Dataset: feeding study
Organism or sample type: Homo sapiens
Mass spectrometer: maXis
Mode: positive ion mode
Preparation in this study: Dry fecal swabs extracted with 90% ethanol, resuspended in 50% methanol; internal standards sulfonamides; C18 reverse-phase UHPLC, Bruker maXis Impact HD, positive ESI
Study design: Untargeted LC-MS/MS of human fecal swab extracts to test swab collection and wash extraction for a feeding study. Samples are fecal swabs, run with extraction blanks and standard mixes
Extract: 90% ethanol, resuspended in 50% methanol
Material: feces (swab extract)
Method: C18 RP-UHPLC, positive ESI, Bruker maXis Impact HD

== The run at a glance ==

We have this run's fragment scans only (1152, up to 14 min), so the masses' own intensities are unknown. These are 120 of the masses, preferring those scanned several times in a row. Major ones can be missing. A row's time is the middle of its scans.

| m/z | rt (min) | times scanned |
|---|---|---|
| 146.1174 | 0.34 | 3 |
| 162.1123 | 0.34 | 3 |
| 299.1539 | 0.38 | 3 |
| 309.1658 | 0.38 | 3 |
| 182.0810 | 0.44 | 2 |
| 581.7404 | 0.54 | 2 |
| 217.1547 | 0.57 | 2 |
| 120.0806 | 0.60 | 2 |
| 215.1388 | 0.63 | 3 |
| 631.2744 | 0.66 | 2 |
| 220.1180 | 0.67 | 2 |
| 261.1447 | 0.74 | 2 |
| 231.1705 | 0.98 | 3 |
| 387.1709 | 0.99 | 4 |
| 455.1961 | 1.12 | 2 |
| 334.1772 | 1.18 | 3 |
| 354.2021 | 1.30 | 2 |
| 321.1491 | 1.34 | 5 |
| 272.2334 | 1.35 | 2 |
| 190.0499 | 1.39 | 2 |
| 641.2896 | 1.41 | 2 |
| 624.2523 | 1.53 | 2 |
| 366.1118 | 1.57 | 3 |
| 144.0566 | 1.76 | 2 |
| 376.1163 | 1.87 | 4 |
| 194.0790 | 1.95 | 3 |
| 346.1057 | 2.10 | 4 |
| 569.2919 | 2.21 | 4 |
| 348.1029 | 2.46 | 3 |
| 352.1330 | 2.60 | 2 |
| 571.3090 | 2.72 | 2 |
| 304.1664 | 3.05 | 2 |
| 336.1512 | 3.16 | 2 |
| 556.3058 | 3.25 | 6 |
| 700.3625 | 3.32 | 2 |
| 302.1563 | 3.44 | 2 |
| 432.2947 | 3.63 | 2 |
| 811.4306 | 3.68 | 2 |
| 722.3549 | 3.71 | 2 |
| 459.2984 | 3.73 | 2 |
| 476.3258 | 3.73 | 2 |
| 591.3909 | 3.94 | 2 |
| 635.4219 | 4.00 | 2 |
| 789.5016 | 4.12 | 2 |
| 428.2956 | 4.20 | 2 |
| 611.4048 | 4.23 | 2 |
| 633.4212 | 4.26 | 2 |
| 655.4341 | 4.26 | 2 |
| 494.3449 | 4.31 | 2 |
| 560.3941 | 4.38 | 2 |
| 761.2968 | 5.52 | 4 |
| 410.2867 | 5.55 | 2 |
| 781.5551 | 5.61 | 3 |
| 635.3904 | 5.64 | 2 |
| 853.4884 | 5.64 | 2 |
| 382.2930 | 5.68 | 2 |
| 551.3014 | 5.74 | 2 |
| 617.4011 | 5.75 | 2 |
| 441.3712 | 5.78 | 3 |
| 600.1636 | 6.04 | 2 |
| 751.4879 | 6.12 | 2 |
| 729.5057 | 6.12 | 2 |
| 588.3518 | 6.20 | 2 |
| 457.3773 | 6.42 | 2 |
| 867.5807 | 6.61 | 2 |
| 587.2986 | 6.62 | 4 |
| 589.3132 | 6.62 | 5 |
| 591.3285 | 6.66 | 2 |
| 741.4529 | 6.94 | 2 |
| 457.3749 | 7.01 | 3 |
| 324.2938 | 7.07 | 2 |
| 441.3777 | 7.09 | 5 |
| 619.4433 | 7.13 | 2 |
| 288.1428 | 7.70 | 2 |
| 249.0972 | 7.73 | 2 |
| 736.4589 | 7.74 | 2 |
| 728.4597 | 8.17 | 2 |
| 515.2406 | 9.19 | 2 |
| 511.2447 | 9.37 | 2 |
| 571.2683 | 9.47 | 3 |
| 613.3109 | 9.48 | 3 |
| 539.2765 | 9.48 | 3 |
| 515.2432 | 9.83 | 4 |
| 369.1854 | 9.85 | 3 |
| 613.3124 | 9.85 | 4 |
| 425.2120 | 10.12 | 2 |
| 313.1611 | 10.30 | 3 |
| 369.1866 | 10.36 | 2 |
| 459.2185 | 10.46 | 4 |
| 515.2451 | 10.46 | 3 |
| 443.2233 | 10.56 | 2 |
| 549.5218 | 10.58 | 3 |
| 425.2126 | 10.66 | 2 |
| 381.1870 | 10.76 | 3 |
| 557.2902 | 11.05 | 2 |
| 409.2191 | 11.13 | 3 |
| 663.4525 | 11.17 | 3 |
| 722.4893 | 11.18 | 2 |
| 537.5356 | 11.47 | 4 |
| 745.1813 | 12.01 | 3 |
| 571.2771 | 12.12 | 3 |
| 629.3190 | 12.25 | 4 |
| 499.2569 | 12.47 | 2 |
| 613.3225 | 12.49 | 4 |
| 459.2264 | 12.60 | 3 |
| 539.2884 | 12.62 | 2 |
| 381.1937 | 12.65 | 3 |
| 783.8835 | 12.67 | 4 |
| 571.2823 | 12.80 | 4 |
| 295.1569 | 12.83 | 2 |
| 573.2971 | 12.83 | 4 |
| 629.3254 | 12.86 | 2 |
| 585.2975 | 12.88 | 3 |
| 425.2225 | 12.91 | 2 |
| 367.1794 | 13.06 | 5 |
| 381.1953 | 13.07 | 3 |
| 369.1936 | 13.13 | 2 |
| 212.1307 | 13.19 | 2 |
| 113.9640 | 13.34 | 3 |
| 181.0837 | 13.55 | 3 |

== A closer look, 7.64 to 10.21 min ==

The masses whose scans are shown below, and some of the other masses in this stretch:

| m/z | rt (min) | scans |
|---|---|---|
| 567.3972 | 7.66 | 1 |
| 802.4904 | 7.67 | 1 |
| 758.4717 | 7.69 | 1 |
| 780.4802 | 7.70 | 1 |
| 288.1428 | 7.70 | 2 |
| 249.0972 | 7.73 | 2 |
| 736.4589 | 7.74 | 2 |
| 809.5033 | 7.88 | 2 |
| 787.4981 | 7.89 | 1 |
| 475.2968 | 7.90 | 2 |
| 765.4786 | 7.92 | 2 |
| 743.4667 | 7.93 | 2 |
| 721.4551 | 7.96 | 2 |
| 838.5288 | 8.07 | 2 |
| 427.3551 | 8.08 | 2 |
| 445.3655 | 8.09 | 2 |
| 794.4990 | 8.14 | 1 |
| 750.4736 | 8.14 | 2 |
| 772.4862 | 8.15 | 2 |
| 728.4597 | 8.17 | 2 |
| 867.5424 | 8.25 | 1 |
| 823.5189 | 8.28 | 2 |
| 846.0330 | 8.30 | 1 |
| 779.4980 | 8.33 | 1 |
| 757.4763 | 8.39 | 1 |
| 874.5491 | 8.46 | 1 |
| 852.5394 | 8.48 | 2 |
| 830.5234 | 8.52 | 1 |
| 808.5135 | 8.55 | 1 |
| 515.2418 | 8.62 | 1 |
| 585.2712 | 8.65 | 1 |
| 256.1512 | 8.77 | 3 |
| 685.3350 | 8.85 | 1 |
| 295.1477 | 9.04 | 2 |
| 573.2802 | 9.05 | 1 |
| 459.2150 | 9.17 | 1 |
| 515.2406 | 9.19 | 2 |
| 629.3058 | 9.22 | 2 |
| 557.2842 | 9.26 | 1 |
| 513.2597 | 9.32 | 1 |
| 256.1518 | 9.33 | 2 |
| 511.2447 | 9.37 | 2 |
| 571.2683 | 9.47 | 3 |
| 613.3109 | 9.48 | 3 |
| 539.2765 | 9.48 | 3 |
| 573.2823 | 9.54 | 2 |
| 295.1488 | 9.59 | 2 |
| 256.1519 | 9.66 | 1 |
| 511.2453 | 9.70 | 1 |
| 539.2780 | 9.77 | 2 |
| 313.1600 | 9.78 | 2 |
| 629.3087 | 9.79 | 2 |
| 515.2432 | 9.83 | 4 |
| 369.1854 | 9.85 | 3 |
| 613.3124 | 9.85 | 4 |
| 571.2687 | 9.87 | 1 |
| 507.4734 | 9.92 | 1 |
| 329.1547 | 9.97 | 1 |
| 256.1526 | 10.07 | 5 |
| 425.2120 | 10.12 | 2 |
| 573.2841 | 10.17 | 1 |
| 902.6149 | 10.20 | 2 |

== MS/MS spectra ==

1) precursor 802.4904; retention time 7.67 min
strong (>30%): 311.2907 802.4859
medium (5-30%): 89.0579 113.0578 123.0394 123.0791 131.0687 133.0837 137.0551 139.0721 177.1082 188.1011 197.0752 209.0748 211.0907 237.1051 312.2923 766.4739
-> Neutral losses: 2 H2O to 766.4739. Low-mass fragments fit 89.0579 C4H9O2+. Often a marker: 89.0579 (polyethylene glycol unit); isomers are possible.

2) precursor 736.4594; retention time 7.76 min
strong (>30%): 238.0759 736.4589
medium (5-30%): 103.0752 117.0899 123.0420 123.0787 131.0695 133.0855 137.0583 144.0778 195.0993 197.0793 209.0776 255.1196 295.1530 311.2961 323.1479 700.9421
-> Tentative formulas, best first: C40H66NO11+ 0.16; C38H67NNaO11+ 0.09.

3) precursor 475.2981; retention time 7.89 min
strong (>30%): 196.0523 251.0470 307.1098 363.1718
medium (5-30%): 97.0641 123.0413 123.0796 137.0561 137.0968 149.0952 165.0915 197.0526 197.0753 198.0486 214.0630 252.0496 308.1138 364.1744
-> Best ion formula, uncertain: C28H44O4P+.
Structure candidates for C28H43O4P [M+H]+, most likely first:
  CC(C)(C)CC(C)(C)c1ccc(OP(=O)(O)Oc2ccc(C(C)(C)CC(C)(C)C)cc2)cc1 0.34
  bis(2,4-ditert-butylphenyl) hydrogen phosphate, CC(C)(C)c1ccc(OP(=O)(O)Oc2ccc(C(C)(C)C)cc2C(C)(C)C)c(C(C)(C)C)c1 0.04
  something else 0.62
Annotated peaks:
  97.0641: C6H9O+
  123.0796: C8H11O+
  137.0968: C9H13O+
  149.0952: C10H13O+
  307.1098: C16H20O4P+
  363.1718: C20H28O4P+

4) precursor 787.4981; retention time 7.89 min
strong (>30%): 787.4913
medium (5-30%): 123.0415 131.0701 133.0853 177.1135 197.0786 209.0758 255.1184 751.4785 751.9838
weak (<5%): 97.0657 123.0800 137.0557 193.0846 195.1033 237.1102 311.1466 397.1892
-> Neutral losses: 2 H2O to 751.4785.

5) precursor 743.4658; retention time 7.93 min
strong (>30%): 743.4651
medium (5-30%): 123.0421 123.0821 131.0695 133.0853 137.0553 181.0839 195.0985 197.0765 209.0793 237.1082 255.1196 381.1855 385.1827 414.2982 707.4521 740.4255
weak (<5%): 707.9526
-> Low-mass fragments fit 123.0821 C8H11O+.

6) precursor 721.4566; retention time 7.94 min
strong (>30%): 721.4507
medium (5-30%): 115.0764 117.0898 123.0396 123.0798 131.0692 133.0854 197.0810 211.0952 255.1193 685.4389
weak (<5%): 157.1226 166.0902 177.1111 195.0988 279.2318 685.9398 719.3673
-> Neutral losses: 2 H2O to 685.4389.

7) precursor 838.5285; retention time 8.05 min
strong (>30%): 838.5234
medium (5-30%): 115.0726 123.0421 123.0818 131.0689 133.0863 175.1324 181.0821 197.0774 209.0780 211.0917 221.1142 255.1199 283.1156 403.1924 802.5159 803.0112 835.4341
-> Low-mass fragments fit 123.0818 C8H11O+.

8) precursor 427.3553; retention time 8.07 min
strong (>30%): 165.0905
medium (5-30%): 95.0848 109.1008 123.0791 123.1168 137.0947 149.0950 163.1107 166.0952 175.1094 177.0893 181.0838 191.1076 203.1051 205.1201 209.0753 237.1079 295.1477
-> The ion is C29H47O2+.
Structure candidates for C29H46O2 [M+H]+, most likely first:
  CC(C)=CCCC(C)=CCCC(C)CCCC1(C)CCc2c(C)c(O)c(C)c(C)c2O1 0.28
  something else 0.72
Annotated peaks:
  95.0848: C7H11+
  109.1008: C8H13+
  123.0791: C8H11O+
  123.1168: C9H15+
  137.0947: C9H13O+
  149.0950: C10H13O+
  163.1107: C11H15O+
  165.0905: C10H13O2+
  175.1094: C12H15O+
  177.0893: C11H13O2+
  191.1076: C12H15O2+
  203.1051: C13H15O2+
  205.1201: C13H17O2+

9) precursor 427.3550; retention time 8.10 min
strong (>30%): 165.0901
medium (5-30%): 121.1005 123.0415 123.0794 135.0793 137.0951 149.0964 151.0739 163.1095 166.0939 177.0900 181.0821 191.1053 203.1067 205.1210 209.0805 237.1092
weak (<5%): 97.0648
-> The ion is C29H47O2+.
Structure candidates for C29H46O2 [M+H]+, most likely first:
  CC(C)=CCCC(C)=CCCC(C)CCCC1(C)CCc2c(C)c(O)c(C)c(C)c2O1 0.29
  something else 0.71
Annotated peaks:
  97.0648: C6H9O+
  121.1005: C9H13+
  123.0794: C8H11O+
  135.0793: C9H11O+
  137.0951: C9H13O+
  149.0964: C10H13O+
  151.0739: C9H11O2+
  165.0901: C10H13O2+
  177.0900: C11H13O2+
  191.1053: C12H15O2+
  203.1067: C13H15O2+
  205.1210: C13H17O2+

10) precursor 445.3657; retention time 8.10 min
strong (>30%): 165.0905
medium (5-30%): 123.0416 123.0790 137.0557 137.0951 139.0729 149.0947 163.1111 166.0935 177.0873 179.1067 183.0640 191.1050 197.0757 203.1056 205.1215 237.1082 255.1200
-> Best ion formula, uncertain: C29H49O3+.
Annotated peaks:
  123.0790: C8H11O+
  137.0951: C9H13O+
  149.0947: C10H13O+
  163.1111: C11H15O+
  165.0905: C10H13O2+
  179.1067: C11H15O2+
  191.1050: C12H15O2+
  203.1056: C13H15O2+
  205.1215: C13H17O2+

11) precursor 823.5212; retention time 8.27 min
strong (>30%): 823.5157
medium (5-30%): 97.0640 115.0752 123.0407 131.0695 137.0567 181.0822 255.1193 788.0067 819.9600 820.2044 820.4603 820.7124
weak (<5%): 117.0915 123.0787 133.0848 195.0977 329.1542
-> Not annotated.

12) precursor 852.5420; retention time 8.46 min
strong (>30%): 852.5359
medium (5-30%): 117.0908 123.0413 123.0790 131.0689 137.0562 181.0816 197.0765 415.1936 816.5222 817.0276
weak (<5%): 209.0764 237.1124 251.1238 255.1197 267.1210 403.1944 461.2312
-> Neutral losses: 2 H2O to 816.5222.

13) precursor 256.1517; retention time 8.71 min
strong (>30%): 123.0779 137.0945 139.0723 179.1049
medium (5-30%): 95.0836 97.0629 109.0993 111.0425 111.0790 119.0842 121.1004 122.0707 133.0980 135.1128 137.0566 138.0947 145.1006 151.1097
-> The ion is C13H22NO4+.
Annotated peaks:
  95.0836: C7H11+
  97.0629: C6H9O+
  109.0993: C8H13+
  111.0425: C6H7O2+
  111.0790: C7H11O+
  119.0842: C9H11+
  121.1004: C9H13+
  137.0945: C9H13O+
  145.1006: C11H13+
  151.1097: C10H15O+
  179.1049: C11H15O2+

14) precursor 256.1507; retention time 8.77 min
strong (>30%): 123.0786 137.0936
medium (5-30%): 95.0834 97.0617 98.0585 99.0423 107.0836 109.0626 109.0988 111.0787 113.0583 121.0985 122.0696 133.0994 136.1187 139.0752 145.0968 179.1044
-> The ion is C13H22NO4+. Some main peaks are unassigned, so the spectrum may be mixed.

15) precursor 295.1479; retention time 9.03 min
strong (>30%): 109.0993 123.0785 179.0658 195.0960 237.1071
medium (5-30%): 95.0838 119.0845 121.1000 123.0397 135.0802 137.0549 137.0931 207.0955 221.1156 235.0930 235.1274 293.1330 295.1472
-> Neutral losses: C2H4O2 to 235.1274.

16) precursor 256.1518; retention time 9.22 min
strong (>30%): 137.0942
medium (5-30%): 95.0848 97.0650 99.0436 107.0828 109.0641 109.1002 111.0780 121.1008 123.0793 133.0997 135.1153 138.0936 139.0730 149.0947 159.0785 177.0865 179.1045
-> The ion is C13H22NO4+.
Annotated peaks:
  95.0848: C7H11+
  97.0650: C6H9O+
  99.0436: C5H7O2+
  109.0641: C7H9O+
  109.1002: C8H13+
  121.1008: C9H13+
  123.0793: C8H11O+
  133.0997: C10H13+
  135.1153: C10H15+
  137.0942: C9H13O+
  149.0947: C10H13O+
  159.0785: C11H11O+
  179.1045: C11H15O2+

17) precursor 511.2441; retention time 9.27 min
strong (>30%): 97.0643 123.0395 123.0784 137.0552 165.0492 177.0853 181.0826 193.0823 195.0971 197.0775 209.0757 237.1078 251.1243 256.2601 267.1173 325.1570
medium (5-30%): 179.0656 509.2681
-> Tentative formulas, best first: C28H35N2O7+ 0.11.

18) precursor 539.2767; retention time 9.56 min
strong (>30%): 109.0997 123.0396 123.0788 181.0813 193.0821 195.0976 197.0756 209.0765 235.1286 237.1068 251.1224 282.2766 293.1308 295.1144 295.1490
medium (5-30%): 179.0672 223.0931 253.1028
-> Tentative formulas, best first: C27H43N2O7S+ 0.11.

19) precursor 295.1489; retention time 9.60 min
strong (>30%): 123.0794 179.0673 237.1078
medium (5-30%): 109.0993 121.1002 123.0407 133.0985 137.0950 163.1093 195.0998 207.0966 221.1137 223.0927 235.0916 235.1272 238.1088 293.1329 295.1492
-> Best ion formula, uncertain: C12H19N6O3+. This spectrum alone may not be enough to confirm it.
Structure candidates for C12H18N6O3 [M+H]+, most likely first:
  Puromycin aminonucleoside, CN(C)c1ncnc2c1ncn2C1OC(CO)C(N)C1O 0.37
  something else 0.63
Annotated peaks:
  109.0993: C8H13+
  123.0794: C8H11O+
  133.0985: C5H13N2O2+
  163.1093: C6H15N2O3+
  179.0673: C6H7N6O+
  207.0966: C8H11N6O+
  221.1137: C9H13N6O+
  223.0927: C8H11N6O2+
  235.0916: C9H11N6O2+
  235.1272: C10H15N6O+
  237.1078: C9H13N6O2+
  295.1492: C12H19N6O3+ precursor

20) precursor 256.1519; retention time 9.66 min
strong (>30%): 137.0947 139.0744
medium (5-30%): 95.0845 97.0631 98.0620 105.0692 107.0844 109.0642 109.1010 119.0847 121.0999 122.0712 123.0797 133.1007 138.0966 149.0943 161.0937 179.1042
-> The ion is C13H22NO4+.
Annotated peaks:
  95.0845: C7H11+
  97.0631: C6H9O+
  105.0692: C8H9+
  107.0844: C8H11+
  109.0642: C7H9O+
  109.1010: C8H13+
  119.0847: C9H11+
  121.0999: C9H13+
  123.0797: C8H11O+
  133.1007: C10H13+
  137.0947: C9H13O+
  139.0744: C8H11O2+
  149.0943: C10H13O+
  179.1042: C11H15O2+

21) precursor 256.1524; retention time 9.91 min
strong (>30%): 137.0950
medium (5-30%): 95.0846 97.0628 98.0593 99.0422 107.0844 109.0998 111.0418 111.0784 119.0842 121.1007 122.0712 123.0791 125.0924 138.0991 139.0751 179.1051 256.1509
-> The ion is C13H22NO4+.
Annotated peaks:
  95.0846: C7H11+
  97.0628: C6H9O+
  98.0593: C5H8NO+
  99.0422: C5H7O2+
  107.0844: C8H11+
  109.0998: C8H13+
  111.0784: C7H11O+
  119.0842: C9H11+
  121.1007: C9H13+
  123.0791: C8H11O+
  137.0950: C9H13O+
  139.0751: C8H11O2+
  179.1051: C11H15O2+
  256.1509: C13H22NO4+ precursor

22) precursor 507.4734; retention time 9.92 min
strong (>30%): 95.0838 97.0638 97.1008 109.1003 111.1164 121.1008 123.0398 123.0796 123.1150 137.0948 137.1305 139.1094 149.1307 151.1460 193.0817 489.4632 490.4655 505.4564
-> Tentative formulas, best first: C31H64NaO3+ 0.19. Neutral losses: H2O to 489.4632. Low-mass fragments fit 111.1164 C8H15+, 97.1008 C7H13+.

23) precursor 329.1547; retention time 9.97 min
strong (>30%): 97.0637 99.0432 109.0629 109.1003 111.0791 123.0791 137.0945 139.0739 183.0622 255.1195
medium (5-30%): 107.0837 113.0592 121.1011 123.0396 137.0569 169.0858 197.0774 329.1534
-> No confident match or formula.

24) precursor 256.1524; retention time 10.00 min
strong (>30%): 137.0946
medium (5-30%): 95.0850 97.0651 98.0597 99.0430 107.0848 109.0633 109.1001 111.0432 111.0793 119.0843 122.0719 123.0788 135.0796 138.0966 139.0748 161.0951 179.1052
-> The ion is C13H22NO4+.
Annotated peaks:
  95.0850: C7H11+
  97.0651: C6H9O+
  98.0597: C5H8NO+
  99.0430: C5H7O2+
  107.0848: C8H11+
  109.0633: C7H9O+
  109.1001: C8H13+
  111.0432: C6H7O2+
  111.0793: C7H11O+
  119.0843: C9H11+
  123.0788: C8H11O+
  135.0796: C9H11O+
  137.0946: C9H13O+
  139.0748: C8H11O2+
  161.0951: C11H13O+
  179.1052: C11H15O2+

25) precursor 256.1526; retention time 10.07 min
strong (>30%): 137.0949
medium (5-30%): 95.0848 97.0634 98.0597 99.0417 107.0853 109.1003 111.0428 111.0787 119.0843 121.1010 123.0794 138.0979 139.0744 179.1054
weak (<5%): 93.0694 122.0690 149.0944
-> The ion is C13H22NO4+.
Annotated peaks:
  93.0694: C7H9+
  95.0848: C7H11+
  97.0634: C6H9O+
  98.0597: C5H8NO+
  107.0853: C8H11+
  109.1003: C8H13+
  111.0428: C6H7O2+
  111.0787: C7H11O+
  119.0843: C9H11+
  121.1010: C9H13+
  123.0794: C8H11O+
  137.0949: C9H13O+
  139.0744: C8H11O2+
  149.0944: C10H13O+
  179.1054: C11H15O2+

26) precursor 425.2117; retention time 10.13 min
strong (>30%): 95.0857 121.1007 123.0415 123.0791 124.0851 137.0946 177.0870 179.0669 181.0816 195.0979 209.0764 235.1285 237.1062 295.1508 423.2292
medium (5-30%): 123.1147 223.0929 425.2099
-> Likely formula C20H34O8 ([M+Na]+, ion C20H34NaO8+). This scan alone may not settle the call.
Annotated peaks:
  95.0857: C7H11+
  121.1007: C9H13+
  123.0415: C5H8NaO2+
  177.0870: C9H14NaO2+
  179.0669: C8H12NaO3+
  181.0816: C8H14NaO3+
  195.0979: C9H16NaO3+
  209.0764: C9H14NaO4+
  223.0929: C10H16NaO4+
  235.1285: C12H20NaO3+
  425.2099: C20H34NaO8+ precursor

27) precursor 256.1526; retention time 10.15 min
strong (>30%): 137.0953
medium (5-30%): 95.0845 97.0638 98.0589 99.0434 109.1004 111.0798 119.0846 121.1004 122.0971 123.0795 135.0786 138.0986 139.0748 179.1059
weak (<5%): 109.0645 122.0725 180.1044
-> The ion is C13H22NO4+.
Annotated peaks:
  95.0845: C7H11+
  97.0638: C6H9O+
  98.0589: C5H8NO+
  99.0434: C5H7O2+
  109.0645: C7H9O+
  109.1004: C8H13+
  111.0798: C7H11O+
  119.0846: C9H11+
  121.1004: C9H13+
  122.0971: C8H12N+
  123.0795: C8H11O+
  135.0786: C9H11O+
  137.0953: C9H13O+
  139.0748: C8H11O2+
  179.1059: C11H15O2+

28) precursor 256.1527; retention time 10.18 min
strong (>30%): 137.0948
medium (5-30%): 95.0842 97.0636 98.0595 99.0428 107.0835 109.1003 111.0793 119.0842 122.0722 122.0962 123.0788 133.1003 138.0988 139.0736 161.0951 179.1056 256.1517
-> The ion is C13H22NO4+.
Annotated peaks:
  95.0842: C7H11+
  97.0636: C6H9O+
  98.0595: C5H8NO+
  99.0428: C5H7O2+
  107.0835: C8H11+
  109.1003: C8H13+
  111.0793: C7H11O+
  119.0842: C9H11+
  122.0962: C8H12N+
  123.0788: C8H11O+
  133.1003: C10H13+
  137.0948: C9H13O+
  139.0736: C8H11O2+
  161.0951: C11H13O+
  179.1056: C11H15O2+
  256.1517: C13H22NO4+ precursor

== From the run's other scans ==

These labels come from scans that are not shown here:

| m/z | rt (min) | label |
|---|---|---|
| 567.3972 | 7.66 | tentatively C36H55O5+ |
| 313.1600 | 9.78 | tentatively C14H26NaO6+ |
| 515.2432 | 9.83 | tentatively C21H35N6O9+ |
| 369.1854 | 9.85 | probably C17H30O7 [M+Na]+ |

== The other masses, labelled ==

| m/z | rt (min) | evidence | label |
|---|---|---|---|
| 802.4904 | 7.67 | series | likely a PEG-type polymer or detergent, one of a series with steps of C2H4O |
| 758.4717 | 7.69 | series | likely a PEG-type polymer or detergent, one of a series with steps of C2H4O |
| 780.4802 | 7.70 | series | likely a PEG-type polymer or detergent, one of a series with steps of C2H4O |
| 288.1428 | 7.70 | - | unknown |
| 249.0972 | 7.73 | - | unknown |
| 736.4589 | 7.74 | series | likely a PEG-type polymer or detergent, one of a series with steps of C2H4O |
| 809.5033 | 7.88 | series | likely a PEG-type polymer or detergent, one of a series with steps of C2H4O |
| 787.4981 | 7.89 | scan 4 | unknown |
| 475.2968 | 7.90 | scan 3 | tentatively C28H44O4P+ |
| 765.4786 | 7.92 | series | likely a PEG-type polymer or detergent, one of a series with steps of C2H4O |
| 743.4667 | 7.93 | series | likely a PEG-type polymer or detergent, one of a series with steps of C2H4O |
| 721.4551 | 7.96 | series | likely a PEG-type polymer or detergent, one of a series with steps of C2H4O |
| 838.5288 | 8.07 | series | likely a PEG-type polymer or detergent, one of a series with steps of C2H4O |
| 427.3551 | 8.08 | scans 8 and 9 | C29H47O2+ |
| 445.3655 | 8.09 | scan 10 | tentatively C29H49O3+ |
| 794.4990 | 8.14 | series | likely a PEG-type polymer or detergent, one of a series with steps of C2H4O |
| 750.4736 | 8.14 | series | likely a PEG-type polymer or detergent, one of a series with steps of C2H4O |
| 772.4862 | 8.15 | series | likely a PEG-type polymer or detergent, one of a series with steps of C2H4O |
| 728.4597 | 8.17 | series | likely a PEG-type polymer or detergent, one of a series with steps of C2H4O |
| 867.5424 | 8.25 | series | likely a PEG-type polymer or detergent, one of a series with steps of C2H4O |
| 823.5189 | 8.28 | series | likely a PEG-type polymer or detergent, one of a series with steps of C2H4O |
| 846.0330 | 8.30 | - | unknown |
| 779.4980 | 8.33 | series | likely a PEG-type polymer or detergent, one of a series with steps of C2H4O |
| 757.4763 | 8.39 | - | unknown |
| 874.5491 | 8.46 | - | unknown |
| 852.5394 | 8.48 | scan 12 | unknown |
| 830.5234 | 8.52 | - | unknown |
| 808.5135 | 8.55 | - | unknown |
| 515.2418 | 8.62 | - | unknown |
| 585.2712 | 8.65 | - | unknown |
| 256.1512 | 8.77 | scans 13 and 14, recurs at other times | C13H22NO4+ (perhaps background, or a peak's tail) |
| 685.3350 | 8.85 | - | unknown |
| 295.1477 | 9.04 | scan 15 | unknown |
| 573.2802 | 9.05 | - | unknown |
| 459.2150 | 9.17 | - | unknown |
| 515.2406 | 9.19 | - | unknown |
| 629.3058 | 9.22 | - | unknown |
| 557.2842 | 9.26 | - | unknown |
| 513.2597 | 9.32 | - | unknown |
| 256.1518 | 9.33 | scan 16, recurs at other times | C13H22NO4+ (perhaps background, or a peak's tail) |
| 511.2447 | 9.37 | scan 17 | unknown |
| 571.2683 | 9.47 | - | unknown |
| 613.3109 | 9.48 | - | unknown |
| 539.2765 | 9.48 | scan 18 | unknown |
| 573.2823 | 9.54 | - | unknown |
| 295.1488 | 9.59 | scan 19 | tentatively C12H19N6O3+ |
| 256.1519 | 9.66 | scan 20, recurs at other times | C13H22NO4+ (perhaps background, or a peak's tail) |
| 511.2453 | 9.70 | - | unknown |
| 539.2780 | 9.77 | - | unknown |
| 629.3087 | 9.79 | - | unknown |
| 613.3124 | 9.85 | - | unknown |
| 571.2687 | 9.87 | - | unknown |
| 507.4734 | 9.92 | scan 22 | unknown |
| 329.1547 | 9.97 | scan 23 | unknown |
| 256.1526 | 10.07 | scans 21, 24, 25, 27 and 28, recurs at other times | C13H22NO4+ (perhaps background, or a peak's tail) |
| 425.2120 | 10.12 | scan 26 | probably C20H34O8 [M+Na]+ |
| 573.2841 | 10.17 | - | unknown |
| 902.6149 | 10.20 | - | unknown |